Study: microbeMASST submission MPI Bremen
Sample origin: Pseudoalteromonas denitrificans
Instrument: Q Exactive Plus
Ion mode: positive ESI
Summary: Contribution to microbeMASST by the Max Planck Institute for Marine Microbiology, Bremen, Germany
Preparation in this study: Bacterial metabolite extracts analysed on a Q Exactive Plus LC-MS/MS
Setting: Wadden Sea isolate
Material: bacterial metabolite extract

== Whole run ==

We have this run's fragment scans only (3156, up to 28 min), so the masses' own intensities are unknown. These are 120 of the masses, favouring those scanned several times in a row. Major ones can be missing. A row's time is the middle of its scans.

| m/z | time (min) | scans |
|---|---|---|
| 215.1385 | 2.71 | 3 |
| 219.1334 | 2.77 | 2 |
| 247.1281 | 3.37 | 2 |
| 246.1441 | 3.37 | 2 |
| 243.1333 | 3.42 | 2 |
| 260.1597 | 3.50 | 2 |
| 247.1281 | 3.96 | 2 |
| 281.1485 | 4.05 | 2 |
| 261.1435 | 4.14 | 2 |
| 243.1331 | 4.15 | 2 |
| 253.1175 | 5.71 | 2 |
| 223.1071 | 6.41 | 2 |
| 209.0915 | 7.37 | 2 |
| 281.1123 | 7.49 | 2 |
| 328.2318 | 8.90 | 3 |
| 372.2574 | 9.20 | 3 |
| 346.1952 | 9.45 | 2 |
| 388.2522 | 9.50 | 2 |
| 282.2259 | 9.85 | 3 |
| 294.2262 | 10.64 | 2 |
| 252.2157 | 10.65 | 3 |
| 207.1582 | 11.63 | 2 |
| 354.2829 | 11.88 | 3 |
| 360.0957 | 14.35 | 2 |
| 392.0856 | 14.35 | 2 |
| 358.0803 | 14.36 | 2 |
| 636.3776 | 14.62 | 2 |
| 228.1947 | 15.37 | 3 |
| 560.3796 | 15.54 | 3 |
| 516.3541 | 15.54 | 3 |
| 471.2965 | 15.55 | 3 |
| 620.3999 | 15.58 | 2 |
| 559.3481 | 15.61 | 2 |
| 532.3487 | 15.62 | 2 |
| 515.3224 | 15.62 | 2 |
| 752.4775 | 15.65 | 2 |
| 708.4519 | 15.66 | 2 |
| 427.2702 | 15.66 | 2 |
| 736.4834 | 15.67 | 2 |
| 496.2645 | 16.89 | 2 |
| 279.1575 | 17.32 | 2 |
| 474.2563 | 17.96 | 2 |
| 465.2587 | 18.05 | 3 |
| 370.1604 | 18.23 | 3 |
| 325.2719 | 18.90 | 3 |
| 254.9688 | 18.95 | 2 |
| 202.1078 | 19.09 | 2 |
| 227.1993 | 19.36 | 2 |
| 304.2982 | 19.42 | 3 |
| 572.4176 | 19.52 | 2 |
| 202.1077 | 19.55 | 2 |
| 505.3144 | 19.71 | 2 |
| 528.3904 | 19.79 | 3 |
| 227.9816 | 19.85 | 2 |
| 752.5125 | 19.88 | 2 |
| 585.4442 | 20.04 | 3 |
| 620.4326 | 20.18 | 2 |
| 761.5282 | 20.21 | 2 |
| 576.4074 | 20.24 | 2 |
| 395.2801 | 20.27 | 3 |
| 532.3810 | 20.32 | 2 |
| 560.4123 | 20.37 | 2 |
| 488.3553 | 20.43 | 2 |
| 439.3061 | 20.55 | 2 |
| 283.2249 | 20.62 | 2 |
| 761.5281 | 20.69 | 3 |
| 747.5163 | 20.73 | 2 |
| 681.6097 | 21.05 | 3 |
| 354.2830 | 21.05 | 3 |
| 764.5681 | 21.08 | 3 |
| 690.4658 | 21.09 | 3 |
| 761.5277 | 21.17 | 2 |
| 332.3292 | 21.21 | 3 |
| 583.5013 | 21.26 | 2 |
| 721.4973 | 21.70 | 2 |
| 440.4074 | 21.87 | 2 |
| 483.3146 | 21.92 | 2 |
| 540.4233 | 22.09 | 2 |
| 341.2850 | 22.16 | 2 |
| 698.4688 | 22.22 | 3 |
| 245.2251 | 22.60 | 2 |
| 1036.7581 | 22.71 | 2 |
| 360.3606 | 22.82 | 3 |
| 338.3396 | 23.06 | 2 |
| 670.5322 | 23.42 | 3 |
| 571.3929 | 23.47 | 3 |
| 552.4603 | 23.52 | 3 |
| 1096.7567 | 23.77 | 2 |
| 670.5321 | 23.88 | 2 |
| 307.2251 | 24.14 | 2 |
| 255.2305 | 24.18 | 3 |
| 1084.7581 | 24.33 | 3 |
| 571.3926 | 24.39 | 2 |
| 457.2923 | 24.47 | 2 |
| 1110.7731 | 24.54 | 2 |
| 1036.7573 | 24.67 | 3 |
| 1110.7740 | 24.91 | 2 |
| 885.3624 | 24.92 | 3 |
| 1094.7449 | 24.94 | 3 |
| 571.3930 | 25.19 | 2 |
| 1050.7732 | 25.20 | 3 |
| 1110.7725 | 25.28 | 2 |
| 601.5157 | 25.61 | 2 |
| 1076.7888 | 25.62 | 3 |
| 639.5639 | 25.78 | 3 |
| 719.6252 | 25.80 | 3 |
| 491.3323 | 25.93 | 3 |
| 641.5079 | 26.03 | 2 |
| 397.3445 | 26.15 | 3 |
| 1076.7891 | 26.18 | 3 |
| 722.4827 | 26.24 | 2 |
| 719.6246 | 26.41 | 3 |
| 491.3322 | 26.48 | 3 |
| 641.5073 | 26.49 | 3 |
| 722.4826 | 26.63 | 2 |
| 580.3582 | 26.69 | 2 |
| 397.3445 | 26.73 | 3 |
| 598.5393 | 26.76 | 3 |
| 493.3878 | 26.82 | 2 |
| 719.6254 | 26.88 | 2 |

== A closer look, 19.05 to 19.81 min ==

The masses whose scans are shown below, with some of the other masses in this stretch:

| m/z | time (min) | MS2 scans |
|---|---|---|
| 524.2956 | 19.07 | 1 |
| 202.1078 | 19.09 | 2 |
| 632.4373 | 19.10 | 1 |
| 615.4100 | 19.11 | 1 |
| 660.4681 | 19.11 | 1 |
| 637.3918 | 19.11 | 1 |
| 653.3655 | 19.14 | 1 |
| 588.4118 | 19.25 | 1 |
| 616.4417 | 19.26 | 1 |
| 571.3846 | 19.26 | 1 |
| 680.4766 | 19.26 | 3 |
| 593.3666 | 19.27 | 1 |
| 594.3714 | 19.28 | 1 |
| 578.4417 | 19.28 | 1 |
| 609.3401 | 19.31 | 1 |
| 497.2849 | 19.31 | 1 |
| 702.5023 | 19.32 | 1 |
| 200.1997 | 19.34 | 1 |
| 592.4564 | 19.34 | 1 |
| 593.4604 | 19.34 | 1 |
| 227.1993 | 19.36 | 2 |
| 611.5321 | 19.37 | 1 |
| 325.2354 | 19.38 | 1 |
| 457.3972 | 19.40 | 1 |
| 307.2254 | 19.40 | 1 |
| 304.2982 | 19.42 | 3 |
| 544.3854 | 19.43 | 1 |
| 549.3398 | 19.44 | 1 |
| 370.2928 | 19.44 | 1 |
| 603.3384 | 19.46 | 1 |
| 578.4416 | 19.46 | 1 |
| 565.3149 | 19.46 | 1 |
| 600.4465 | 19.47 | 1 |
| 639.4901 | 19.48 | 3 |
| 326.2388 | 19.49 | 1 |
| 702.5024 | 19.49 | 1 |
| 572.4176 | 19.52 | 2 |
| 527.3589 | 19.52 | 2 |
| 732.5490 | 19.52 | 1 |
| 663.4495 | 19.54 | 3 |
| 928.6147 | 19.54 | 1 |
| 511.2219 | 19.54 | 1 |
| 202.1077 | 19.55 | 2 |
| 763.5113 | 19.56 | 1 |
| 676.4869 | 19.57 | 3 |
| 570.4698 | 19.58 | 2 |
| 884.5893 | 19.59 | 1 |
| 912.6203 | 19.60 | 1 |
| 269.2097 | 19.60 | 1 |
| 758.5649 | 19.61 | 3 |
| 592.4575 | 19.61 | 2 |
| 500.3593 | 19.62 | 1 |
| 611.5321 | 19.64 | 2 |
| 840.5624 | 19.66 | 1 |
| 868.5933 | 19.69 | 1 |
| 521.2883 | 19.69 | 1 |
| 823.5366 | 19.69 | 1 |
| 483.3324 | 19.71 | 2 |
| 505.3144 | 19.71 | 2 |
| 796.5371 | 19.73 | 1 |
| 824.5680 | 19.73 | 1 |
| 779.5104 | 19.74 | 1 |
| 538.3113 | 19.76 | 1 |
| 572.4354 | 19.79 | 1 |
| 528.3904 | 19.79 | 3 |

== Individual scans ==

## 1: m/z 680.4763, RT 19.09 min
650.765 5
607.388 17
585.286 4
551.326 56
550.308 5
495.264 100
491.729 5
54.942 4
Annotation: Peaks explained: 607.388 C38H56O4P+, 551.326 C34H48O4P+, 495.264 C30H40O4P+. [M+NH4]+ of C42H63O4P; best candidate, uncertain: Tris(2,4-di-tert-butylphenyl)phosphate, CC(C)(C)c1ccc(OP(=O)(Oc2ccc(C(C)(C)C)cc2C(C)(C)C)Oc2ccc(C(C)(C)C)cc2C(C)(C)C)c(C(C)(C)C)c1. Class: Organic phosphoric acids and derivatives.
Structure candidates for C42H63O4P [M+NH4]+, most likely first:
  Tris(2,4-di-tert-butylphenyl)phosphate, CC(C)(C)c1ccc(OP(=O)(Oc2ccc(C(C)(C)C)cc2C(C)(C)C)Oc2ccc(C(C)(C)C)cc2C(C)(C)C)c(C(C)(C)C)c1: 62%
  something else: 38%

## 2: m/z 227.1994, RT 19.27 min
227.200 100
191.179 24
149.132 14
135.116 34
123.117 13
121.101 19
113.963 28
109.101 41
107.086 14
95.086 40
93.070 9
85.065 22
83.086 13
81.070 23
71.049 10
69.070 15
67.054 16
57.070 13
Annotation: Fragment formulas: 191.179 C14H23+, 109.101 C8H13+, 95.086 C7H11+. C14H27O2+; most likely C14H26O2 as [M+H]+. No structure assigned.
Structure candidates for C14H26O2 [M+H]+, most likely first:
  14-hydroxytetradec-9-en-2-one, CC(=O)CCCCCCC=CCCCCO: 25%
  tetradecane-2,13-dione, CC(=O)CCCCCCCCCCC(C)=O: 3%
  something else: 72%

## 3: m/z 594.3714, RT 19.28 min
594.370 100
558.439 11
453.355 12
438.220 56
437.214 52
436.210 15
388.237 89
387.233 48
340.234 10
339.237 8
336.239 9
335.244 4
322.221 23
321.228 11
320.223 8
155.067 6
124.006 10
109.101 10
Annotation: Precursor loses C2H8NO4P to 453.355. Low-mass fragments fit 109.101 C8H13+.

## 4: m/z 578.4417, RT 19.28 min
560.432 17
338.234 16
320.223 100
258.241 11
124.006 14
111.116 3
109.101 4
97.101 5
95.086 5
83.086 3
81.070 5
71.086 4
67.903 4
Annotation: Assigned ions: 560.432 C31H62NO5S+, 338.234 C16H36NO4S+, 320.223 C16H34NO3S+. C31H64NO6S+; most likely C31H63NO6S as [M+H]+. No structure assigned. Class: Fatty Acyls.
Structure candidates for C31H63NO6S [M+H]+, most likely first:
  CCCCCCCCCCCCCC(O)C(=O)NC(CS(=O)(=O)O)C(O)CCCCCCCCCCCCC: 12%
  CC(C)CCCCCCCCCCC(O)C(=O)NC(CS(=O)(=O)O)C(O)CCCCCCCCCCC(C)C (in silico): 8%
  something else: 80%

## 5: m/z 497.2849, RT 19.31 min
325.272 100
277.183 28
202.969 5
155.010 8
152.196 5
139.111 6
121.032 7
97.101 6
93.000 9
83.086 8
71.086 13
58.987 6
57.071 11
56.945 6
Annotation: Assigned ions: 325.272 C20H37O3+, 83.086 C6H11+, 71.086 C5H11+, 57.071 C4H9+. Tentatively the lipid LPG 17:1 (C23H45O9P, [M+H]+).

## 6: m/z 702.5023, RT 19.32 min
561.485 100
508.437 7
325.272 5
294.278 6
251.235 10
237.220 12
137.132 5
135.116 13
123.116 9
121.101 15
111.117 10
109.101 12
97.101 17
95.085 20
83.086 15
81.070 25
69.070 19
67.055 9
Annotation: Fragment formulas: 561.485 C36H65O4+, 121.101 C9H13+, 97.101 C7H13+, 95.085 C7H11+, 81.070 C6H9+, 69.070 C5H9+. Composition C38H73NO8P+; not identified further. Class: Glycerophospholipids.

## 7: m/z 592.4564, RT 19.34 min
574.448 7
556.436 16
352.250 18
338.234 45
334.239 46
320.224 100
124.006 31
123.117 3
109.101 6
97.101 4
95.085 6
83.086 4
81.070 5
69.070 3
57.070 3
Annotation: Peaks explained: 338.234 C16H36NO4S+, 334.239 C17H36NO3S+, 320.224 C16H34NO3S+, 124.006 C2H6NO3S+. C32H66NO6S+; most likely C32H65NO6S as [M+H]+. No structure assigned. Class: Fatty Acyls.
Structure candidates for C32H65NO6S [M+H]+, most likely first:
  CC(C)CCCCCCCCCCCC(O)C(CS(=O)(=O)O)NC(=O)C(O)CCCCCCCCCCC(C)C: 23%
  CCCCCCCCCCCCCCC(O)C(CS(=O)(=O)O)NC(=O)C(O)CCCCCCCCCCCCC: 3%
  something else: 74%

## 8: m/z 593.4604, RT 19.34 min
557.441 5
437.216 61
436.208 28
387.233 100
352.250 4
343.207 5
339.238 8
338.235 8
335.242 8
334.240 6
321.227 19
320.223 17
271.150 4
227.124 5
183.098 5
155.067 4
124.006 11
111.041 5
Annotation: Composition C32H66NO6S+; not identified further. What was isolated is the M+1 isotope of that ion.

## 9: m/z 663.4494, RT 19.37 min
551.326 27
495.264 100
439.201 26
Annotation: Assigned product ions: 551.326 C34H48O4P+, 495.264 C30H40O4P+, 439.201 C26H32O4P+. C42H63O4P, seen as [M+H]+. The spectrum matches Tris(2,4-di-tert-butylphenyl)phosphate, CC(C)(C)c1ccc(OP(=O)(Oc2ccc(C(C)(C)C)cc2C(C)(C)C)Oc2ccc(C(C)(C)C)cc2C(C)(C)C)c(C(C)(C)C)c1 (MSI level 2). Class: Organic acids and derivatives / Organic phosphoric acids and derivatives.

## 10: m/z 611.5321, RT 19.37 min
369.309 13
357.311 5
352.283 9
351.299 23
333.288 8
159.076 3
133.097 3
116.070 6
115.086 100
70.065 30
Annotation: Assigned ions: 369.309 C21H41N2O3+, 351.299 C21H39N2O2+, 115.086 C5H11N2O+, 70.065 C4H8N+. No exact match. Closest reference: a known compound, CCCCCCCCCCCCCCC(=O)OC(CCCCCCC)CCCCCCC(=O)NC(CCCN)C(=O)O ([M+H]+ 597.5201), shifted by +14.0157 (+CH2). 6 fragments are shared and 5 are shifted. So [M+H]+ of C36H70N2O5. Likely change: one more CH2 (methylated form or homolog). The link is tentative.

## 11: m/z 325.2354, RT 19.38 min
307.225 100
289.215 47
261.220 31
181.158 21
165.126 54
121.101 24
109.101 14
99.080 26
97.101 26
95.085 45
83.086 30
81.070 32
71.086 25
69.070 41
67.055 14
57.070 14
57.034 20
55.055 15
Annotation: Fragments: 307.225 C19H31O3+, 289.215 C19H29O2+, 165.126 C11H17O+, 95.085 C7H11+, 81.070 C6H9+, 69.070 C5H9+. C19H33O4+; most likely C19H32O4 as [M+H]+. No structure assigned.

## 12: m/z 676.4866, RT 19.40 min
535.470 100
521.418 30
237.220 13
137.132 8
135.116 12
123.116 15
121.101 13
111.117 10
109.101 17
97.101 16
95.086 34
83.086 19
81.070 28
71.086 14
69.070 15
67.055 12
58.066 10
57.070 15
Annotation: Peaks explained: 535.470 C34H63O4+, 521.418 C32H57O5+, 95.086 C7H11+. Composition C36H71NO8P+; not identified further. Class: Glycerophospholipids.

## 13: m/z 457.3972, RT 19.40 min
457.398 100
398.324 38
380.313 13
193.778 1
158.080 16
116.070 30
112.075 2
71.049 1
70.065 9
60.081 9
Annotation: Precursor loses C3H9N to 398.324. Composition C26H53N2O4+; not identified further. This scan alone may not settle the call.

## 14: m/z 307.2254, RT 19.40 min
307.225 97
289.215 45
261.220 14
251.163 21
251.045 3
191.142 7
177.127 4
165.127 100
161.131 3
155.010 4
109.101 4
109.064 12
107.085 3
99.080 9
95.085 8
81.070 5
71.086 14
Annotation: Elutes with scan 11, and together they fit one molecule, C19H32O4, as [M+H]+ there and [M+H-H2O]+ here. That would make the ion C19H31O3+.

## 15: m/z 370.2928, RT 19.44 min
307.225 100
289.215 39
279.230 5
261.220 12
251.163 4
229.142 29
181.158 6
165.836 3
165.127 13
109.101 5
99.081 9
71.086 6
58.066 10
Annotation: Fragment formulas: 307.225 C19H31O3+, 289.215 C19H29O2+, 229.142 C12H21O4+, 165.127 C11H17O+. C21H40NO4+; most likely C21H36O4 as [M+NH4]+. No structure assigned.

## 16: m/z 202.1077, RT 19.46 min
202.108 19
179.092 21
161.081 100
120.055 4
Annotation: Peaks explained: 161.081 C8H9N4+, 120.055 C6H6N3+. Composition C10H12N5+; not identified further.

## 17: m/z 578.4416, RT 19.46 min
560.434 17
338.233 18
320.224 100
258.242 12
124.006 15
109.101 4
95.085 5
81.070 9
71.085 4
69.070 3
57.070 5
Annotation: Fragment formulas: 560.434 C31H62NO5S+, 320.224 C16H34NO3S+, 258.242 C15H32NO2+, 124.006 C2H6NO3S+, 81.070 C6H9+, 57.070 C4H9+. C31H64NO6S+; most likely C31H63NO6S as [M+H]+. No structure assigned. Class: Fatty Acyls.
Structure candidates for C31H63NO6S [M+H]+, most likely first:
  CCCCCCCCCCCCCC(O)C(=O)NC(CS(=O)(=O)O)C(O)CCCCCCCCCCCCC: 12%
  CC(C)CCCCCCCCCCC(O)C(=O)NC(CS(=O)(=O)O)C(O)CCCCCCCCCCC(C)C (in silico): 8%
  something else: 80%

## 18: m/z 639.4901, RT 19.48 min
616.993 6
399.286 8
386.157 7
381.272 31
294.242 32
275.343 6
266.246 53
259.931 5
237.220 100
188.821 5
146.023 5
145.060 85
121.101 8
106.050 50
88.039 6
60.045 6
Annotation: Fragments: 266.246 C17H32NO+, 237.220 C16H29O+, 145.060 C5H9N2O3+, 106.050 C3H8NO3+. C36H67N2O7+; most likely C36H66N2O7 as [M+H]+. No structure assigned. Class: Carboxylic acids and derivatives.

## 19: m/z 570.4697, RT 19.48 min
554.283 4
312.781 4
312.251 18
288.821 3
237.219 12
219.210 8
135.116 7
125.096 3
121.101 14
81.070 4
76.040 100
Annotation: Fragments: 312.251 C18H34NO3+, 219.210 C16H27+, 135.116 C10H15+, 121.101 C9H13+, 76.040 C2H6NO2+. Composition C33H64NO6+; not identified further. Class: Carboxylic acids and derivatives.

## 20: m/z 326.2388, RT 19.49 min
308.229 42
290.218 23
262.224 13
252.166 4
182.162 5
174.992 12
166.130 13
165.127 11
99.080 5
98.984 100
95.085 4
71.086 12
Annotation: Precursor loses H2O to 308.229, CH2O2 + H2O to 262.224. Low-mass fragments fit 71.086 C5H11+.

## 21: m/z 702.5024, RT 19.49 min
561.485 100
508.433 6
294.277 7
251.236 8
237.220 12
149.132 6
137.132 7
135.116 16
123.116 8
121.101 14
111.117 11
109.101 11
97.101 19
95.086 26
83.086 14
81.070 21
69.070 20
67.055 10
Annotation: Fragments: 561.485 C36H65O4+, 95.086 C7H11+, 81.070 C6H9+, 69.070 C5H9+. phosphatidylethanolamine; PE 33:2; C38H72NO8P; [M+H]+.

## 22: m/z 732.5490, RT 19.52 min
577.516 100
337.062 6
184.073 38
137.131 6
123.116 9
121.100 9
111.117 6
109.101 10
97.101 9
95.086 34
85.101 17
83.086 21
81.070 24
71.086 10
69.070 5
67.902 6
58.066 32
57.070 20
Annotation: Assigned ions: 577.516 C37H69O4+, 184.073 C5H15NO4P+. C40H79NO8P+; most likely C40H78NO8P as [M+H]+. No structure assigned. Class: Glycerophospholipids.
Structure candidates for C40H78NO8P [M+H]+, most likely first:
  PE-NMe(18:0/16:1(9Z)), CCCCCCC=CCCCCCCCC(=O)OC(COC(=O)CCCCCCCCCCCCCCCCC)COP(=O)(O)OCCNC: 19%
  PE-NMe(16:1(9Z)/18:0), CCCCCCC=CCCCCCCCC(=O)OCC(COP(=O)(O)OCCNC)OC(=O)CCCCCCCCCCCCCCCCC: 16%
  something else: 65%

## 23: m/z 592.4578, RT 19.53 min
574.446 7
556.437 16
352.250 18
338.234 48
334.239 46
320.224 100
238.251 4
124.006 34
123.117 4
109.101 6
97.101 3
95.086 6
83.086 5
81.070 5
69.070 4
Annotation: Assigned product ions: 338.234 C16H36NO4S+, 334.239 C17H36NO3S+, 320.224 C16H34NO3S+, 124.006 C2H6NO3S+. C32H66NO6S+; most likely C32H65NO6S as [M+H]+. No structure assigned. Class: Fatty Acyls.
Structure candidates for C32H65NO6S [M+H]+, most likely first:
  CC(C)CCCCCCCCCCCC(O)C(CS(=O)(=O)O)NC(=O)C(O)CCCCCCCCCCC(C)C: 23%
  CCCCCCCCCCCCCCC(O)C(CS(=O)(=O)O)NC(=O)C(O)CCCCCCCCCCCCC: 3%
  something else: 74%

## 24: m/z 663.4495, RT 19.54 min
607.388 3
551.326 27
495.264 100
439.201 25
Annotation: Assigned ions: 551.326 C34H48O4P+, 495.264 C30H40O4P+. Neutral formula C42H63O4P ([M+H]+); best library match Tris(2,4-di-tert-butylphenyl)phosphate, SMILES CC(C)(C)c1ccc(OP(=O)(Oc2ccc(C(C)(C)C)cc2C(C)(C)C)Oc2ccc(C(C)(C)C)cc2C(C)(C)C)c(C(C)(C)C)c1. Belongs to Organic acids and derivatives / Organic phosphoric acids and derivatives.

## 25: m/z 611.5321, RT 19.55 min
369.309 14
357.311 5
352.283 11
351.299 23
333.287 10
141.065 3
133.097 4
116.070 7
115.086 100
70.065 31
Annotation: Assigned product ions: 351.299 C21H39N2O2+, 115.086 C5H11N2O+, 70.065 C4H8N+. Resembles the [M+H]+ spectrum of a known compound (CCCCCCCCCCCCCCC(=O)OC(CCCCCCC)CCCCCCC(=O)NC(CCCN)C(=O)O, m/z 597.5201); the precursor differs by +CH2. (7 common, 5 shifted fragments) Formula C36H70N2O5, [M+H]+. Likely change: one more CH2 (methylated form or homolog). The link is tentative.

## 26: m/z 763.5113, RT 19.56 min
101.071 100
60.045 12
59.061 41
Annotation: Low-mass fragments fit 101.071 C4H9N2O+, 60.045 C2H6NO+, 59.061 C2H7N2+.

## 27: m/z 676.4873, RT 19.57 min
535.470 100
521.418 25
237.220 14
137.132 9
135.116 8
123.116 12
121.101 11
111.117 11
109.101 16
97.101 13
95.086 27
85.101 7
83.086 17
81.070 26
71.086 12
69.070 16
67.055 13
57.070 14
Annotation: Fragment formulas: 535.470 C34H63O4+, 95.086 C7H11+. PE 31:1, C36H70NO8P, [M+H]+; phosphatidylethanolamine by its class-specific fragments. Sum composition; the individual chains are not resolved.

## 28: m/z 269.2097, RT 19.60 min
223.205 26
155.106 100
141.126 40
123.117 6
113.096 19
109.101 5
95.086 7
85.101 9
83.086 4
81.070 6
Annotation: Assigned ions: 155.106 C9H15O2+, 141.126 C9H17O+. Composition C16H29O3+; not identified further.

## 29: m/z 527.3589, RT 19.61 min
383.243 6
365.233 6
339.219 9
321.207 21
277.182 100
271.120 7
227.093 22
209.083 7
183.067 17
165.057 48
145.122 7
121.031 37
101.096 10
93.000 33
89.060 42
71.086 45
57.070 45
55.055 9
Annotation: Best ion formula, uncertain: C26H55O8S+. This ion alone may not settle the call.

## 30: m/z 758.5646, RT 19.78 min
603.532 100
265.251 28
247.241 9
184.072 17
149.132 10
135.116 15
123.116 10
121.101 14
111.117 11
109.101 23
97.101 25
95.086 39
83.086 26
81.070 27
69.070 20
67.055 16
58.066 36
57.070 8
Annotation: Fragments: 603.532 C39H71O4+, 265.251 C18H33O+, 95.086 C7H11+, 83.086 C6H11+, 81.070 C6H9+, 58.066 C3H8N+. C42H81NO8P+; most likely C42H80NO8P as [M+H]+. No structure assigned. Class: Glycerophospholipids.

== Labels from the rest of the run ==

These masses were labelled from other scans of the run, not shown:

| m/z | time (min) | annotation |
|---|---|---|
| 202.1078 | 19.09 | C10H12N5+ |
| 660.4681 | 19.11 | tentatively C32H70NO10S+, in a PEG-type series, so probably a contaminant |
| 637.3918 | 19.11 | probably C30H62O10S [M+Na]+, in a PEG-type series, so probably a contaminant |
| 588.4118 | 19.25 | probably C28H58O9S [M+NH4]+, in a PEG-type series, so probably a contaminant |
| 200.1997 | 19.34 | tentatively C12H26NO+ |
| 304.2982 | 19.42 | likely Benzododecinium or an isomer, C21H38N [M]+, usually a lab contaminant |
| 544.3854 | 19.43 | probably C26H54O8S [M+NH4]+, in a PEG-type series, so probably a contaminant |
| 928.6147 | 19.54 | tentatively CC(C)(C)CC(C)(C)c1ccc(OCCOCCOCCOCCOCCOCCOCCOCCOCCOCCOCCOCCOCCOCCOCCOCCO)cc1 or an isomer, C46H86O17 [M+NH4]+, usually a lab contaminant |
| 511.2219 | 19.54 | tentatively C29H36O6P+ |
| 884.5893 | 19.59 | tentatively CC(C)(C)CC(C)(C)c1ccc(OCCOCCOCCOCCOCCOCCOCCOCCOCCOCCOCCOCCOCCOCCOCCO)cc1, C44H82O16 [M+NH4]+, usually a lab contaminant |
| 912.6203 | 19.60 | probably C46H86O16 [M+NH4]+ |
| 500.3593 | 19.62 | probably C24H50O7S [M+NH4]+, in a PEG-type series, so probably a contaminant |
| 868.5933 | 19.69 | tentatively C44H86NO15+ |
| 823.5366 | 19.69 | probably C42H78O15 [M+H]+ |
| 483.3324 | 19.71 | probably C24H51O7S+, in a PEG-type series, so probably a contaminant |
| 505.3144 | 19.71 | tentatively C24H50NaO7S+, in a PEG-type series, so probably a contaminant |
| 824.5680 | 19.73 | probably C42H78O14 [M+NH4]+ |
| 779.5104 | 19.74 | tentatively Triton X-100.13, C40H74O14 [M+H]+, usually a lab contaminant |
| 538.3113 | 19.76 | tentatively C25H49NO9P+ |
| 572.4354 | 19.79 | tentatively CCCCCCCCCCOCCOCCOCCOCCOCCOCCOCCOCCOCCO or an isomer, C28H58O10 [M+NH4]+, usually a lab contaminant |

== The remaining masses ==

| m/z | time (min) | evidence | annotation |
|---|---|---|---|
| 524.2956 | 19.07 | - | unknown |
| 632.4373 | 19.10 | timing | probably [M+NH4]+ of the molecule that gives 637.3918 (C30H62O10S), in a PEG-type series, so probably a contaminant |
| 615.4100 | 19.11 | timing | probably [M+H]+ of the molecule that gives 637.3918 (C30H62O10S), in a PEG-type series, so probably a contaminant |
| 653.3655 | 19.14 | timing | probably [M+K]+ of the molecule that gives 637.3918 (C30H62O10S), in a PEG-type series, so probably a contaminant |
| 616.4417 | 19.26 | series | probably a PEG-type polymer or detergent, one of a series 44.026 Da apart in neutral mass |
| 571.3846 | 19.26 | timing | probably [M+H]+ of the molecule that gives 588.4118 (C28H58O9S), in a PEG-type series, so probably a contaminant |
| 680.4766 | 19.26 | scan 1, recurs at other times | tentatively Tris(2,4-di-tert-butylphenyl)phosphate, C42H63O4P [M+NH4]+, usually a lab contaminant (perhaps background, or a peak's tail) |
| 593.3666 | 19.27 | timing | probably [M+Na]+ of the molecule that gives 588.4118 (C28H58O9S), in a PEG-type series, so probably a contaminant |
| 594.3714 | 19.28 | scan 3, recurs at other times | unknown (perhaps background, or a peak's tail) |
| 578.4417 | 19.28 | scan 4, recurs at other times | probably C31H63NO6S [M+H]+ (perhaps background, or a peak's tail) |
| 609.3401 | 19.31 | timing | probably [M+K]+ of the molecule that gives 588.4118 (C28H58O9S), in a PEG-type series, so probably a contaminant |
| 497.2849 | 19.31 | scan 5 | tentatively LPG 17:1, C23H45O9P [M+H]+ |
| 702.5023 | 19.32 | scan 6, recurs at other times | C38H73NO8P+ (perhaps background, or a peak's tail) |
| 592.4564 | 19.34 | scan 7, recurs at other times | probably C32H65NO6S [M+H]+ (perhaps background, or a peak's tail) |
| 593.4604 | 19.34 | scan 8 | perhaps an isotope peak of C32H66NO6S+ |
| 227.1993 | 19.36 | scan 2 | probably C14H26O2 [M+H]+ |
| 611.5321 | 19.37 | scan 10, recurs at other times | probably C36H70N2O5 [M+H]+ (perhaps background, or a peak's tail) |
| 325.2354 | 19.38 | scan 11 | probably C19H32O4 [M+H]+ |
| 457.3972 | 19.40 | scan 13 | probably C26H53N2O4+ |
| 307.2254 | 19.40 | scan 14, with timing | probably [M+H-H2O]+ of the molecule that gives 325.2354 (C19H32O4) |
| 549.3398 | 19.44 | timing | probably [M+Na]+ of the molecule that gives 544.3854 (C26H54O8S), in a PEG-type series, so probably a contaminant |
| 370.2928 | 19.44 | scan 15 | probably C21H36O4 [M+NH4]+ |
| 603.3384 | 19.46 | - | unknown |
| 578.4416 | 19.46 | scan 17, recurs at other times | probably C31H63NO6S [M+H]+ (perhaps background, or a peak's tail) |
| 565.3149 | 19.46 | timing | probably [M+K]+ of the molecule that gives 544.3854 (C26H54O8S), in a PEG-type series, so probably a contaminant |
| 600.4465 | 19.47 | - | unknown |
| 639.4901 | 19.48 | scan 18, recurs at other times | probably C36H66N2O7 [M+H]+ (perhaps background, or a peak's tail) |
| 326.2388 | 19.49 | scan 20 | unknown |
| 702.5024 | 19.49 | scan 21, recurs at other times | PE 33:2, C38H72NO8P [M+H]+ (perhaps background, or a peak's tail) |
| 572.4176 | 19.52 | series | probably a PEG-type polymer or detergent, one of a series 44.026 Da apart in neutral mass |
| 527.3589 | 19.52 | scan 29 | tentatively C26H55O8S+, in a PEG-type series, so probably a contaminant |
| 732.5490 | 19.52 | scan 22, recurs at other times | probably C40H78NO8P [M+H]+ (perhaps background, or a peak's tail) |
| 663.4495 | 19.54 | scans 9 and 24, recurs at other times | putatively Tris(2,4-di-tert-butylphenyl)phosphate, C42H63O4P [M+H]+, usually a lab contaminant (perhaps background, or a peak's tail) |
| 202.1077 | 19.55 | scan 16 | C10H12N5+ |
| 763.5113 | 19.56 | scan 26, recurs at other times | unknown (perhaps background, or a peak's tail) |
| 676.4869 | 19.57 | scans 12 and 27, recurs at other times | PE 31:1, C36H70NO8P [M+H]+ (perhaps background, or a peak's tail) |
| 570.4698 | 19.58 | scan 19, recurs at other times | C33H64NO6+ (perhaps background, or a peak's tail) |
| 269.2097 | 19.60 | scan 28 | C16H29O3+ |
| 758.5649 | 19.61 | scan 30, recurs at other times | probably C42H80NO8P [M+H]+ (perhaps background, or a peak's tail) |
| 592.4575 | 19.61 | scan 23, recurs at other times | probably C32H65NO6S [M+H]+ (perhaps background, or a peak's tail) |
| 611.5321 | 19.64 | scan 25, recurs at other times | probably C36H70N2O5 [M+H]+ (perhaps background, or a peak's tail) |
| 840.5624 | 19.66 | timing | probably [M+NH4]+ of the molecule that gives 823.5366 (C42H78O15) |
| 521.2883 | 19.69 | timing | probably [M+K]+ of the molecule that gives 500.3593 (C24H50O7S), in a PEG-type series, so probably a contaminant |
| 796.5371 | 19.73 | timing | probably [M+NH4]+ of the molecule that gives 779.5104 (tentatively Triton X-100.13), usually a lab contaminant |
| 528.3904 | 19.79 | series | probably a PEG-type polymer or detergent, one of a series 44.026 Da apart in neutral mass |

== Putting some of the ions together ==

- At 19.11 min, 4 masses probably come from one molecule, C30H62O10S, in a PEG-type series, so probably a contaminant: 637.3918 [M+Na]+, 615.4100 [M+H]+, 632.4373 [M+NH4]+ and 653.3655 [M+K]+.
- At 19.25 min, 4 masses probably come from one molecule, C28H58O9S, in a PEG-type series, so probably a contaminant: 588.4118 [M+NH4]+, 571.3846 [M+H]+, 593.3666 [M+Na]+ and 609.3401 [M+K]+.
- At 19.38 min, 2 masses probably come from one molecule, C19H32O4: 325.2354 [M+H]+ and 307.2254 [M+H-H2O]+.
- At 19.43 min, 3 masses probably come from one molecule, C26H54O8S, in a PEG-type series, so probably a contaminant: 544.3854 [M+NH4]+, 549.3398 [M+Na]+ and 565.3149 [M+K]+.
- At 19.62 min, 2 masses probably come from one molecule, C24H50O7S, in a PEG-type series, so probably a contaminant: 500.3593 [M+NH4]+ and 521.2883 [M+K]+.
- At 19.69 min, 2 masses probably come from one molecule, C42H78O15: 823.5366 [M+H]+ and 840.5624 [M+NH4]+.
- At 19.74 min, 2 masses probably come from one molecule, tentatively Triton X-100.13 (C40H74O14), usually a lab contaminant: 779.5104 [M+H]+ and 796.5371 [M+NH4]+.